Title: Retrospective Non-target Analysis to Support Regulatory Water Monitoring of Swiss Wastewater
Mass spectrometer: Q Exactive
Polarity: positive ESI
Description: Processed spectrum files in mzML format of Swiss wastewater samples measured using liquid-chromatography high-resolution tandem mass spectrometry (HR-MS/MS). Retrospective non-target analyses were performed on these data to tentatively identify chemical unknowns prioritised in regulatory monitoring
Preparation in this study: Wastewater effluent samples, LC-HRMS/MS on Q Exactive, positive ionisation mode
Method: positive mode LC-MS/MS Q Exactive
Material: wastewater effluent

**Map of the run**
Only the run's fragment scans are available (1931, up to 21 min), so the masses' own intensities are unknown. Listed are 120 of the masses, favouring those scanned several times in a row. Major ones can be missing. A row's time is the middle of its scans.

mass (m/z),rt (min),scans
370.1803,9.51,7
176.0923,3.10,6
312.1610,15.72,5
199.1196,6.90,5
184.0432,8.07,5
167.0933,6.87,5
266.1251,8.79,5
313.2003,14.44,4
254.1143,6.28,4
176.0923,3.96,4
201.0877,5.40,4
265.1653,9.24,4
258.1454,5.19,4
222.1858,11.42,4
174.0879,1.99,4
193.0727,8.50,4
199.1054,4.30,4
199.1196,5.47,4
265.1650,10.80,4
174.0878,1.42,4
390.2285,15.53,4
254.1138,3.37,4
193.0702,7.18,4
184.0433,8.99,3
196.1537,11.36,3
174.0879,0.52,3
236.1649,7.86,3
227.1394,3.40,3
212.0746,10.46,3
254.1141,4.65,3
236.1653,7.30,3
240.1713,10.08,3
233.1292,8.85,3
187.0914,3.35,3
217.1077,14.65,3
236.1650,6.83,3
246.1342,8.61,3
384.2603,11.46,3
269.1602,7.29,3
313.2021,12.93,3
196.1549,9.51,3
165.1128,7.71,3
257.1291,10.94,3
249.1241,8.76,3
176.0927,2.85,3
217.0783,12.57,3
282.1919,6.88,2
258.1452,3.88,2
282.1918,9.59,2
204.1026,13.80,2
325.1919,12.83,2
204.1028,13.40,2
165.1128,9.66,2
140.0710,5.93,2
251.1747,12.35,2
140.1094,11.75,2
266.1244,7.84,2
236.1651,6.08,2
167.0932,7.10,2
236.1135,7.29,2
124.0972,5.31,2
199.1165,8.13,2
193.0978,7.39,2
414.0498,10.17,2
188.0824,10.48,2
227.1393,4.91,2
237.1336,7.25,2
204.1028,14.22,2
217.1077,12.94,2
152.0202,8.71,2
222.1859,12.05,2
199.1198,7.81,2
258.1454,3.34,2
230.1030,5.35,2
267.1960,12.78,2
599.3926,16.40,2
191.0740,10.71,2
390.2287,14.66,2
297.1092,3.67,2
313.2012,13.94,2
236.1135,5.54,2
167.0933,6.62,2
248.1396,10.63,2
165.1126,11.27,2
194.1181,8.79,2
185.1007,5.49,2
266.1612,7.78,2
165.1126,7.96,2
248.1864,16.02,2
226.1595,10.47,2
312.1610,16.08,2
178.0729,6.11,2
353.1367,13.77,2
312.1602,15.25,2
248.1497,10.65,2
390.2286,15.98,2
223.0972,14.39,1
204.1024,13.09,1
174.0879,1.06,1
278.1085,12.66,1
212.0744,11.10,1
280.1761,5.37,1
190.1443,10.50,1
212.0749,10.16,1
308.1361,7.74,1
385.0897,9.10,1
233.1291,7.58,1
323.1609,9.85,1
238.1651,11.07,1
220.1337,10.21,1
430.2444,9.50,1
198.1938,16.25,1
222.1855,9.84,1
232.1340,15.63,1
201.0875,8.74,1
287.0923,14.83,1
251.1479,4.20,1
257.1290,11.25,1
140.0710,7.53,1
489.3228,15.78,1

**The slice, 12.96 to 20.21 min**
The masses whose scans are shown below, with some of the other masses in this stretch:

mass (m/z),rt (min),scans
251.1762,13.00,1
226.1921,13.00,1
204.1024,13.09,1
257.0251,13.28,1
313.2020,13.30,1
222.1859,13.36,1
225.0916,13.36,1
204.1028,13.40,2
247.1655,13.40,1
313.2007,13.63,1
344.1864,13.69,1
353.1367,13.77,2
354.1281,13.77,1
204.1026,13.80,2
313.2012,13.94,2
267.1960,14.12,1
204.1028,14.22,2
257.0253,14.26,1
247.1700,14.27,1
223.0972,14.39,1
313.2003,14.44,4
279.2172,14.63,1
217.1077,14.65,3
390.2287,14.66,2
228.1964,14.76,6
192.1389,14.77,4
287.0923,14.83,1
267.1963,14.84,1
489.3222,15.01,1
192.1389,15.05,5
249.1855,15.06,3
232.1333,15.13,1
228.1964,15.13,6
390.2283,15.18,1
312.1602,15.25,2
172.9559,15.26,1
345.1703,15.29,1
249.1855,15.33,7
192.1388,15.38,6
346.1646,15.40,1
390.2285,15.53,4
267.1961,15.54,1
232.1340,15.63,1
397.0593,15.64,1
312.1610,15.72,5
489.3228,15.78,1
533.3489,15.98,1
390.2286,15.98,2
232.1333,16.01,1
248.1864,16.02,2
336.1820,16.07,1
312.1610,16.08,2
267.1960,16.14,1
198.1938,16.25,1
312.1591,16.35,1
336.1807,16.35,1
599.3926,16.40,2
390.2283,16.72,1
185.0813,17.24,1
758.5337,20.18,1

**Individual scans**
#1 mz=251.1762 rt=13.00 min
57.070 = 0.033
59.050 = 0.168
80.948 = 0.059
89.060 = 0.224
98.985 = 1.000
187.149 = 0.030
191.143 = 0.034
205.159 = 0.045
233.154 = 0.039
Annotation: Tentative composition C14H23N2O2+. This spectrum alone may not be enough to confirm it. Much of the strong signal is not assigned to this ion.

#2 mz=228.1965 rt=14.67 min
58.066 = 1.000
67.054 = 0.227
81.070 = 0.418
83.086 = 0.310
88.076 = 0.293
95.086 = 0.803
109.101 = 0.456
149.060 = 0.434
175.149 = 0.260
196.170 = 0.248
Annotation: Composition C13H26NO2+; not identified further.
Assigned peaks: 196.170 = C12H22NO+ | 175.149 = C13H19+ | 109.101 = C8H13+ | 95.086 = C7H11+ | 83.086 = C6H11+ | 81.070 = C6H9+ | 67.054 = C5H7+

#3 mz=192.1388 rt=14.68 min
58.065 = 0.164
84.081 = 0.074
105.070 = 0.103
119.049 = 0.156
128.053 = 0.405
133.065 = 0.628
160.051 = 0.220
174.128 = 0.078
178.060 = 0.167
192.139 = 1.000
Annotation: Composition C12H18NO+; not identified further.
Assigned peaks: 192.139 = C12H18NO+ precursor | 174.128 = C12H16N+ | 133.065 = C9H9O+ | 119.049 = C8H7O+ | 105.070 = C8H9+ | 84.081 = C5H10N+ | 58.065 = C3H8N+

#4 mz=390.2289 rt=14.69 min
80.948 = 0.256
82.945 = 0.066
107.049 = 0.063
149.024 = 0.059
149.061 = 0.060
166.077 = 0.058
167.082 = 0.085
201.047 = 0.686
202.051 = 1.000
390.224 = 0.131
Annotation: Small ions: 167.082 C8H11N2O2+, 107.049 C7H7O+.

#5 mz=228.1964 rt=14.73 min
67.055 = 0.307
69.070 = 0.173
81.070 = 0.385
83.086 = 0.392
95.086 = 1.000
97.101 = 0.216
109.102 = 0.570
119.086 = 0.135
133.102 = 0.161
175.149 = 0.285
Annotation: Composition C13H26NO2+; not identified further. Class: Fatty Acyls.
Assigned peaks: 175.149 = C13H19+ | 133.102 = C10H13+ | 119.086 = C9H11+ | 109.102 = C8H13+ | 97.101 = C7H13+ | 95.086 = C7H11+ | 83.086 = C6H11+ | 81.070 = C6H9+ | 69.070 = C5H9+ | 67.055 = C5H7+

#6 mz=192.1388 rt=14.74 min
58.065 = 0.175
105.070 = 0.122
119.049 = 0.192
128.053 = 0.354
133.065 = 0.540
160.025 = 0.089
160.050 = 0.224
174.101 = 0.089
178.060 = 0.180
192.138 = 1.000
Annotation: Composition C12H18NO+; not identified further.
Assigned peaks: 192.138 = C12H18NO+ precursor | 133.065 = C9H9O+ | 119.049 = C8H7O+ | 105.070 = C8H9+ | 58.065 = C3H8N+

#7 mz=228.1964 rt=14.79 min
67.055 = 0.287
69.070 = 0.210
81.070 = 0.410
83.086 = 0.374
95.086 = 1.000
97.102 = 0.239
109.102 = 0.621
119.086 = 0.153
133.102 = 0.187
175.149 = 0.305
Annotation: Composition C13H26NO2+; not identified further.
Assigned peaks: 175.149 = C13H19+ | 133.102 = C10H13+ | 119.086 = C9H11+ | 109.102 = C8H13+ | 97.102 = C7H13+ | 95.086 = C7H11+ | 83.086 = C6H11+ | 81.070 = C6H9+ | 69.070 = C5H9+ | 67.055 = C5H7+

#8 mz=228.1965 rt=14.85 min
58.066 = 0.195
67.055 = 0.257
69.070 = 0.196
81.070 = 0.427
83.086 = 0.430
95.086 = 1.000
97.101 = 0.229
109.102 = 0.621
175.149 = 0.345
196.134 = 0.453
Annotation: Composition C13H26NO2+; not identified further.
Assigned peaks: 175.149 = C13H19+ | 109.102 = C8H13+ | 97.101 = C7H13+ | 95.086 = C7H11+ | 83.086 = C6H11+ | 81.070 = C6H9+ | 69.070 = C5H9+ | 67.055 = C5H7+ | 58.066 = C3H8N+
Structure candidates for C13H25NO2 [M+H]+, most likely first: 13-aminotridec-8-enoic acid, NCCCCC=CCCCCCCC(=O)O, p=16% | something else, p=84%

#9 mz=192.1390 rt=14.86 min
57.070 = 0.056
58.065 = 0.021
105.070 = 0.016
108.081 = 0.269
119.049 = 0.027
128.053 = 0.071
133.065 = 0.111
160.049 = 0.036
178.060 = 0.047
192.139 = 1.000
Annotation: Ion C12H18NO+, likely [M+H]+ of C12H17NO; structure open.
Assigned peaks: 192.139 = C12H18NO+ precursor | 133.065 = C9H9O+ | 119.049 = C8H7O+ | 108.081 = C7H10N+ | 105.070 = C8H9+ | 58.065 = C3H8N+ | 57.070 = C4H9+

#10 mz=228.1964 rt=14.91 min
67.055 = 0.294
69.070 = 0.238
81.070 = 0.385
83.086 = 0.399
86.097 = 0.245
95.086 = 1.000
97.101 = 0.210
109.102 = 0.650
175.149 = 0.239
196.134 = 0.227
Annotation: Composition C13H26NO2+; not identified further.
Assigned peaks: 175.149 = C13H19+ | 109.102 = C8H13+ | 97.101 = C7H13+ | 95.086 = C7H11+ | 86.097 = C5H12N+ | 83.086 = C6H11+ | 81.070 = C6H9+ | 69.070 = C5H9+ | 67.055 = C5H7+

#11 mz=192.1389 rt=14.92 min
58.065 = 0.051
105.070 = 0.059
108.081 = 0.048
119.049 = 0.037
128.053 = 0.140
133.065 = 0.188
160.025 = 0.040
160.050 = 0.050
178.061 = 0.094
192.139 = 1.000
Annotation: Composition C12H18NO+; not identified further.
Assigned peaks: 192.139 = C12H18NO+ precursor | 133.065 = C9H9O+ | 119.049 = C8H7O+ | 108.081 = C7H10N+ | 105.070 = C8H9+ | 58.065 = C3H8N+

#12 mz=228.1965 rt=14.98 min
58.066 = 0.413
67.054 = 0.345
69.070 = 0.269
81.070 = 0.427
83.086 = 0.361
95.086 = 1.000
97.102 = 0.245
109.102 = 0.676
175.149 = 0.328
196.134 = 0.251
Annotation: Composition C13H26NO2+; not identified further.
Assigned peaks: 175.149 = C13H19+ | 109.102 = C8H13+ | 97.102 = C7H13+ | 95.086 = C7H11+ | 83.086 = C6H11+ | 81.070 = C6H9+ | 69.070 = C5H9+ | 67.054 = C5H7+

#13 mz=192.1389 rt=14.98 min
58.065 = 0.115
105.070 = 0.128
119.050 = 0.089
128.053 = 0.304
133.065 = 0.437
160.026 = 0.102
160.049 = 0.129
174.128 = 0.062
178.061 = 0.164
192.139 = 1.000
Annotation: Composition C12H18NO+; not identified further.
Assigned peaks: 192.139 = C12H18NO+ precursor | 174.128 = C12H16N+ | 133.065 = C9H9O+ | 119.050 = C8H7O+ | 105.070 = C8H9+ | 58.065 = C3H8N+

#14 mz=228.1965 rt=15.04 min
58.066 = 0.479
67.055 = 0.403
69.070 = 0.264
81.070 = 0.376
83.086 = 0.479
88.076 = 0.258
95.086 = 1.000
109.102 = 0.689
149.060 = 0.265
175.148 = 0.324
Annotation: Composition C13H26NO2+; not identified further.
Assigned peaks: 175.148 = C13H19+ | 109.102 = C8H13+ | 95.086 = C7H11+ | 83.086 = C6H11+ | 81.070 = C6H9+ | 69.070 = C5H9+ | 67.055 = C5H7+

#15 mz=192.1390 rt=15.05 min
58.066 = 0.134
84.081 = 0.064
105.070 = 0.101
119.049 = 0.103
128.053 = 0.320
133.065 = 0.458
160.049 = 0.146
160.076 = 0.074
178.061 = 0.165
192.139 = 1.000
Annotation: Composition C12H18NO+; not identified further.
Assigned peaks: 192.139 = C12H18NO+ precursor | 133.065 = C9H9O+ | 119.049 = C8H7O+ | 105.070 = C8H9+ | 84.081 = C5H10N+ | 58.066 = C3H8N+

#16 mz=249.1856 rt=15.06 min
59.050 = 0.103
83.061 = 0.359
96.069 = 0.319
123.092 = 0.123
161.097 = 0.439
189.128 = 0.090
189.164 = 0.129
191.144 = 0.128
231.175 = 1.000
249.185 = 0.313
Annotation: Composition C16H25O2+; not identified further.
Assigned peaks: 249.185 = C16H25O2+ precursor | 231.175 = C16H23O+ | 191.144 = C13H19O+ | 189.164 = C14H21+ | 189.128 = C13H17O+ | 161.097 = C11H13O+ | 59.050 = C3H7O+

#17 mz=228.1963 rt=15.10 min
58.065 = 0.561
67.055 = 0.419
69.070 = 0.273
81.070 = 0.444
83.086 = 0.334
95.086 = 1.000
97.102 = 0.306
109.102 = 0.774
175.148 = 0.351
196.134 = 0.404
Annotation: Composition C13H26NO2+; not identified further.
Assigned peaks: 175.148 = C13H19+ | 109.102 = C8H13+ | 97.102 = C7H13+ | 95.086 = C7H11+ | 83.086 = C6H11+ | 81.070 = C6H9+ | 69.070 = C5H9+ | 67.055 = C5H7+

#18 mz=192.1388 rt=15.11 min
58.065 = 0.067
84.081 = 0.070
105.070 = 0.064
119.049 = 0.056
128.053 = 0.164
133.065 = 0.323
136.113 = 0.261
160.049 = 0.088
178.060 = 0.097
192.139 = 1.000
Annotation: Composition C12H18NO+; not identified further.
Assigned peaks: 192.139 = C12H18NO+ precursor | 136.113 = C9H14N+ | 133.065 = C9H9O+ | 119.049 = C8H7O+ | 105.070 = C8H9+ | 84.081 = C5H10N+ | 58.065 = C3H8N+

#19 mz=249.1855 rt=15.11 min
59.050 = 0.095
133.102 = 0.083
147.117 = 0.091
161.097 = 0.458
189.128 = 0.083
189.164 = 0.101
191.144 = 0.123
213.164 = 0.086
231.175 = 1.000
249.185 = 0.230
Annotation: Ion C16H25O2+, likely [M+H]+ of C16H24O2; structure open.
Assigned peaks: 249.185 = C16H25O2+ precursor | 231.175 = C16H23O+ | 213.164 = C16H21+ | 191.144 = C13H19O+ | 189.164 = C14H21+ | 189.128 = C13H17O+ | 161.097 = C11H13O+ | 147.117 = C11H15+ | 133.102 = C10H13+ | 59.050 = C3H7O+
Structure candidates for C16H24O2 [M+H]+, most likely first: CC1=C2CC3CC(CO)C(C)C2(CC1=O)C3(C)C, p=13% | CCCC1CCC2=C(CCC3(C)C2=CCC3O)O1, p=8% | CC1(C)CCCC2(C)C1=CC(=O)C1(C)OCCC21, p=4% | something else, p=75%

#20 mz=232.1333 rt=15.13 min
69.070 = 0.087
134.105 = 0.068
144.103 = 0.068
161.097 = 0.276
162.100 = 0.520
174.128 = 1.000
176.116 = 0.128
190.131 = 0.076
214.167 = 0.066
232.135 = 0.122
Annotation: Small ions: 174.128 C12H16N+, 144.103 C7H14NO2+, 69.070 C5H9+.

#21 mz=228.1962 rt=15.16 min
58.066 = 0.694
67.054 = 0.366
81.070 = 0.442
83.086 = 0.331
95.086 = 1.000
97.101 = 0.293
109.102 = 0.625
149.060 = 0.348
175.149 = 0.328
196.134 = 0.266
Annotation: Composition C13H26NO2+; not identified further.
Assigned peaks: 175.149 = C13H19+ | 109.102 = C8H13+ | 97.101 = C7H13+ | 95.086 = C7H11+ | 83.086 = C6H11+ | 81.070 = C6H9+ | 67.054 = C5H7+

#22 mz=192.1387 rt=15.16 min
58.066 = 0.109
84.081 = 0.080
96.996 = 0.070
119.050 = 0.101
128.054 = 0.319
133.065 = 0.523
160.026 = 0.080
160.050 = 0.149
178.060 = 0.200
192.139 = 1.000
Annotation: Composition C12H18NO+; not identified further.
Assigned peaks: 192.139 = C12H18NO+ precursor | 133.065 = C9H9O+ | 119.050 = C8H7O+ | 84.081 = C5H10N+ | 58.066 = C3H8N+

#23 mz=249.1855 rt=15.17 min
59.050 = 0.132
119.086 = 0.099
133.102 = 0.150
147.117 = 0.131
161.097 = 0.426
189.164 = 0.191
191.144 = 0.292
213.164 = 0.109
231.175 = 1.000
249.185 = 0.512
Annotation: Ion C16H25O2+, likely [M+H]+ of C16H24O2; structure open.
Assigned peaks: 249.185 = C16H25O2+ precursor | 231.175 = C16H23O+ | 213.164 = C16H21+ | 191.144 = C13H19O+ | 189.164 = C14H21+ | 161.097 = C11H13O+ | 147.117 = C11H15+ | 133.102 = C10H13+ | 119.086 = C9H11+ | 59.050 = C3H7O+

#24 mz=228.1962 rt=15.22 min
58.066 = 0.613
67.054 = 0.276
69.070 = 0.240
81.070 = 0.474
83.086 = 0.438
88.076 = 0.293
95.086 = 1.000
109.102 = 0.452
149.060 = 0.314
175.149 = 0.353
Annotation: Composition C13H26NO2+; not identified further.
Assigned peaks: 175.149 = C13H19+ | 109.102 = C8H13+ | 95.086 = C7H11+ | 83.086 = C6H11+ | 81.070 = C6H9+ | 69.070 = C5H9+ | 67.054 = C5H7+

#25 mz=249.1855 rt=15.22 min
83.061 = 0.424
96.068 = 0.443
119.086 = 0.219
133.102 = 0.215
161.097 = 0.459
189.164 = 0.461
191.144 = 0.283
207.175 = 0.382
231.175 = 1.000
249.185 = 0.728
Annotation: Composition C16H25O2+; not identified further.
Assigned peaks: 249.185 = C16H25O2+ precursor | 231.175 = C16H23O+ | 207.175 = C14H23O+ | 191.144 = C13H19O+ | 189.164 = C14H21+ | 161.097 = C11H13O+ | 133.102 = C10H13+ | 119.086 = C9H11+

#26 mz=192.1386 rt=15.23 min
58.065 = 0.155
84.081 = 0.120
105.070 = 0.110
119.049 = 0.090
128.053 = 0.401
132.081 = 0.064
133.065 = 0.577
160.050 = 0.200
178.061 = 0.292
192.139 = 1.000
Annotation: Composition C12H18NO+; not identified further.
Assigned peaks: 192.139 = C12H18NO+ precursor | 133.065 = C9H9O+ | 132.081 = C9H10N+ | 119.049 = C8H7O+ | 105.070 = C8H9+ | 84.081 = C5H10N+ | 58.065 = C3H8N+

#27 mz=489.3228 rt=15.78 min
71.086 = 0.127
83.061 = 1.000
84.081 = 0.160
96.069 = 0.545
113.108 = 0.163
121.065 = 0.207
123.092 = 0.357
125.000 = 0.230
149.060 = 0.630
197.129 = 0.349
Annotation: Small ions: 123.092 C7H11N2+, 121.065 C8H9O+, 84.081 C5H10N+, 83.061 C4H7N2+, 71.086 C5H11+. Commonly read as 84.081 (lysine or pipecolate immonium), though other structures fit.

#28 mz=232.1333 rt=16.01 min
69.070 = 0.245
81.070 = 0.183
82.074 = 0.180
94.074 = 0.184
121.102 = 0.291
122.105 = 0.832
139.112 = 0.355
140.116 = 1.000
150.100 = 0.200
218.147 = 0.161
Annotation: Small ions: 139.112 C9H15O+, 121.102 C9H13+, 81.070 C6H9+, 69.070 C5H9+.

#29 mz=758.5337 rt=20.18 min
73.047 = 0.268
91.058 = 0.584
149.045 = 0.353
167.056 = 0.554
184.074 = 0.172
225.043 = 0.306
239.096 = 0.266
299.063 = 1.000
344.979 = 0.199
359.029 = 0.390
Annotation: Reads as siloxane background ion.

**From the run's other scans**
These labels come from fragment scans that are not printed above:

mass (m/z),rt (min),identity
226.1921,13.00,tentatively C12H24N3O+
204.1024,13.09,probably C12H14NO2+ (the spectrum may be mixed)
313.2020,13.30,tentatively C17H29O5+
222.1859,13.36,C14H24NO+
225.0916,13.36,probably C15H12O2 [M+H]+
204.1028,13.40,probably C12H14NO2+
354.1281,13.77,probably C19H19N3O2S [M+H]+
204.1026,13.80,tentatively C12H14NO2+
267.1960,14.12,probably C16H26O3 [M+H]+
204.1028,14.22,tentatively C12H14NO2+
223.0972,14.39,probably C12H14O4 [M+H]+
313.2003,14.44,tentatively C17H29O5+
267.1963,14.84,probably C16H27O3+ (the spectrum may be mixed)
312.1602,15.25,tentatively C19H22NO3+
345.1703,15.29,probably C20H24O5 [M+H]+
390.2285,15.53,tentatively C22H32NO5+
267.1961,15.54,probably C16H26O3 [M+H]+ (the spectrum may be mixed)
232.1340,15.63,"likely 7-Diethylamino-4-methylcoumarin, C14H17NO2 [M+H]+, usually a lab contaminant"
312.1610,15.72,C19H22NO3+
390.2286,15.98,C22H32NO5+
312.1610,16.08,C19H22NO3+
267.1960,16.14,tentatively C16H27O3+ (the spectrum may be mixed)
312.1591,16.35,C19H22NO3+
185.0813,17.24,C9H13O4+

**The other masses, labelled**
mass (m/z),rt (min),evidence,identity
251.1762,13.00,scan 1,tentatively C14H23N2O2+ (the spectrum may be mixed)
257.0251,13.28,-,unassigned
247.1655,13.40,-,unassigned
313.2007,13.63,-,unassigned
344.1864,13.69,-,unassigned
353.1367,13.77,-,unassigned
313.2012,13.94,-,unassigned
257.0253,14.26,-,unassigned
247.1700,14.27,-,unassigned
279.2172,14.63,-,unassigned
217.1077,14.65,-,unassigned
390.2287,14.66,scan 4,unassigned
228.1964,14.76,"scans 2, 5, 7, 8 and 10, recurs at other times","C13H26NO2+ (perhaps background, or a peak's tail)"
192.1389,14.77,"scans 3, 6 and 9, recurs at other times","probably C12H17NO [M+H]+ (perhaps background, or a peak's tail)"
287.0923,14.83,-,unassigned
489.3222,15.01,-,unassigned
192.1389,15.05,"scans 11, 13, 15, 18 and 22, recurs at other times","C12H18NO+ (perhaps background, or a peak's tail)"
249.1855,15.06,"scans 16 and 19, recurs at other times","probably C16H24O2 [M+H]+ (perhaps background, or a peak's tail)"
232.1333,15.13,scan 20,unassigned
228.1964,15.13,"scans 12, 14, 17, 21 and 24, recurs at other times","C13H26NO2+ (perhaps background, or a peak's tail)"
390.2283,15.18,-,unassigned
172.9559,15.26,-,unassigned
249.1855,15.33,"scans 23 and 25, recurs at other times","probably C16H24O2 [M+H]+ (perhaps background, or a peak's tail)"
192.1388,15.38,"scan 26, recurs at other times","C12H18NO+ (perhaps background, or a peak's tail)"
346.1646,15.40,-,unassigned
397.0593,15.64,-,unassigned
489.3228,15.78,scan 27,unassigned
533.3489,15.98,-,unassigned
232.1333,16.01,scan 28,unassigned
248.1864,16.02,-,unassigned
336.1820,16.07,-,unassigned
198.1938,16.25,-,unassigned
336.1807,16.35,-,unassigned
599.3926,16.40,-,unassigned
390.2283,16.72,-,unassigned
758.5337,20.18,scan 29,probably a siloxane background ion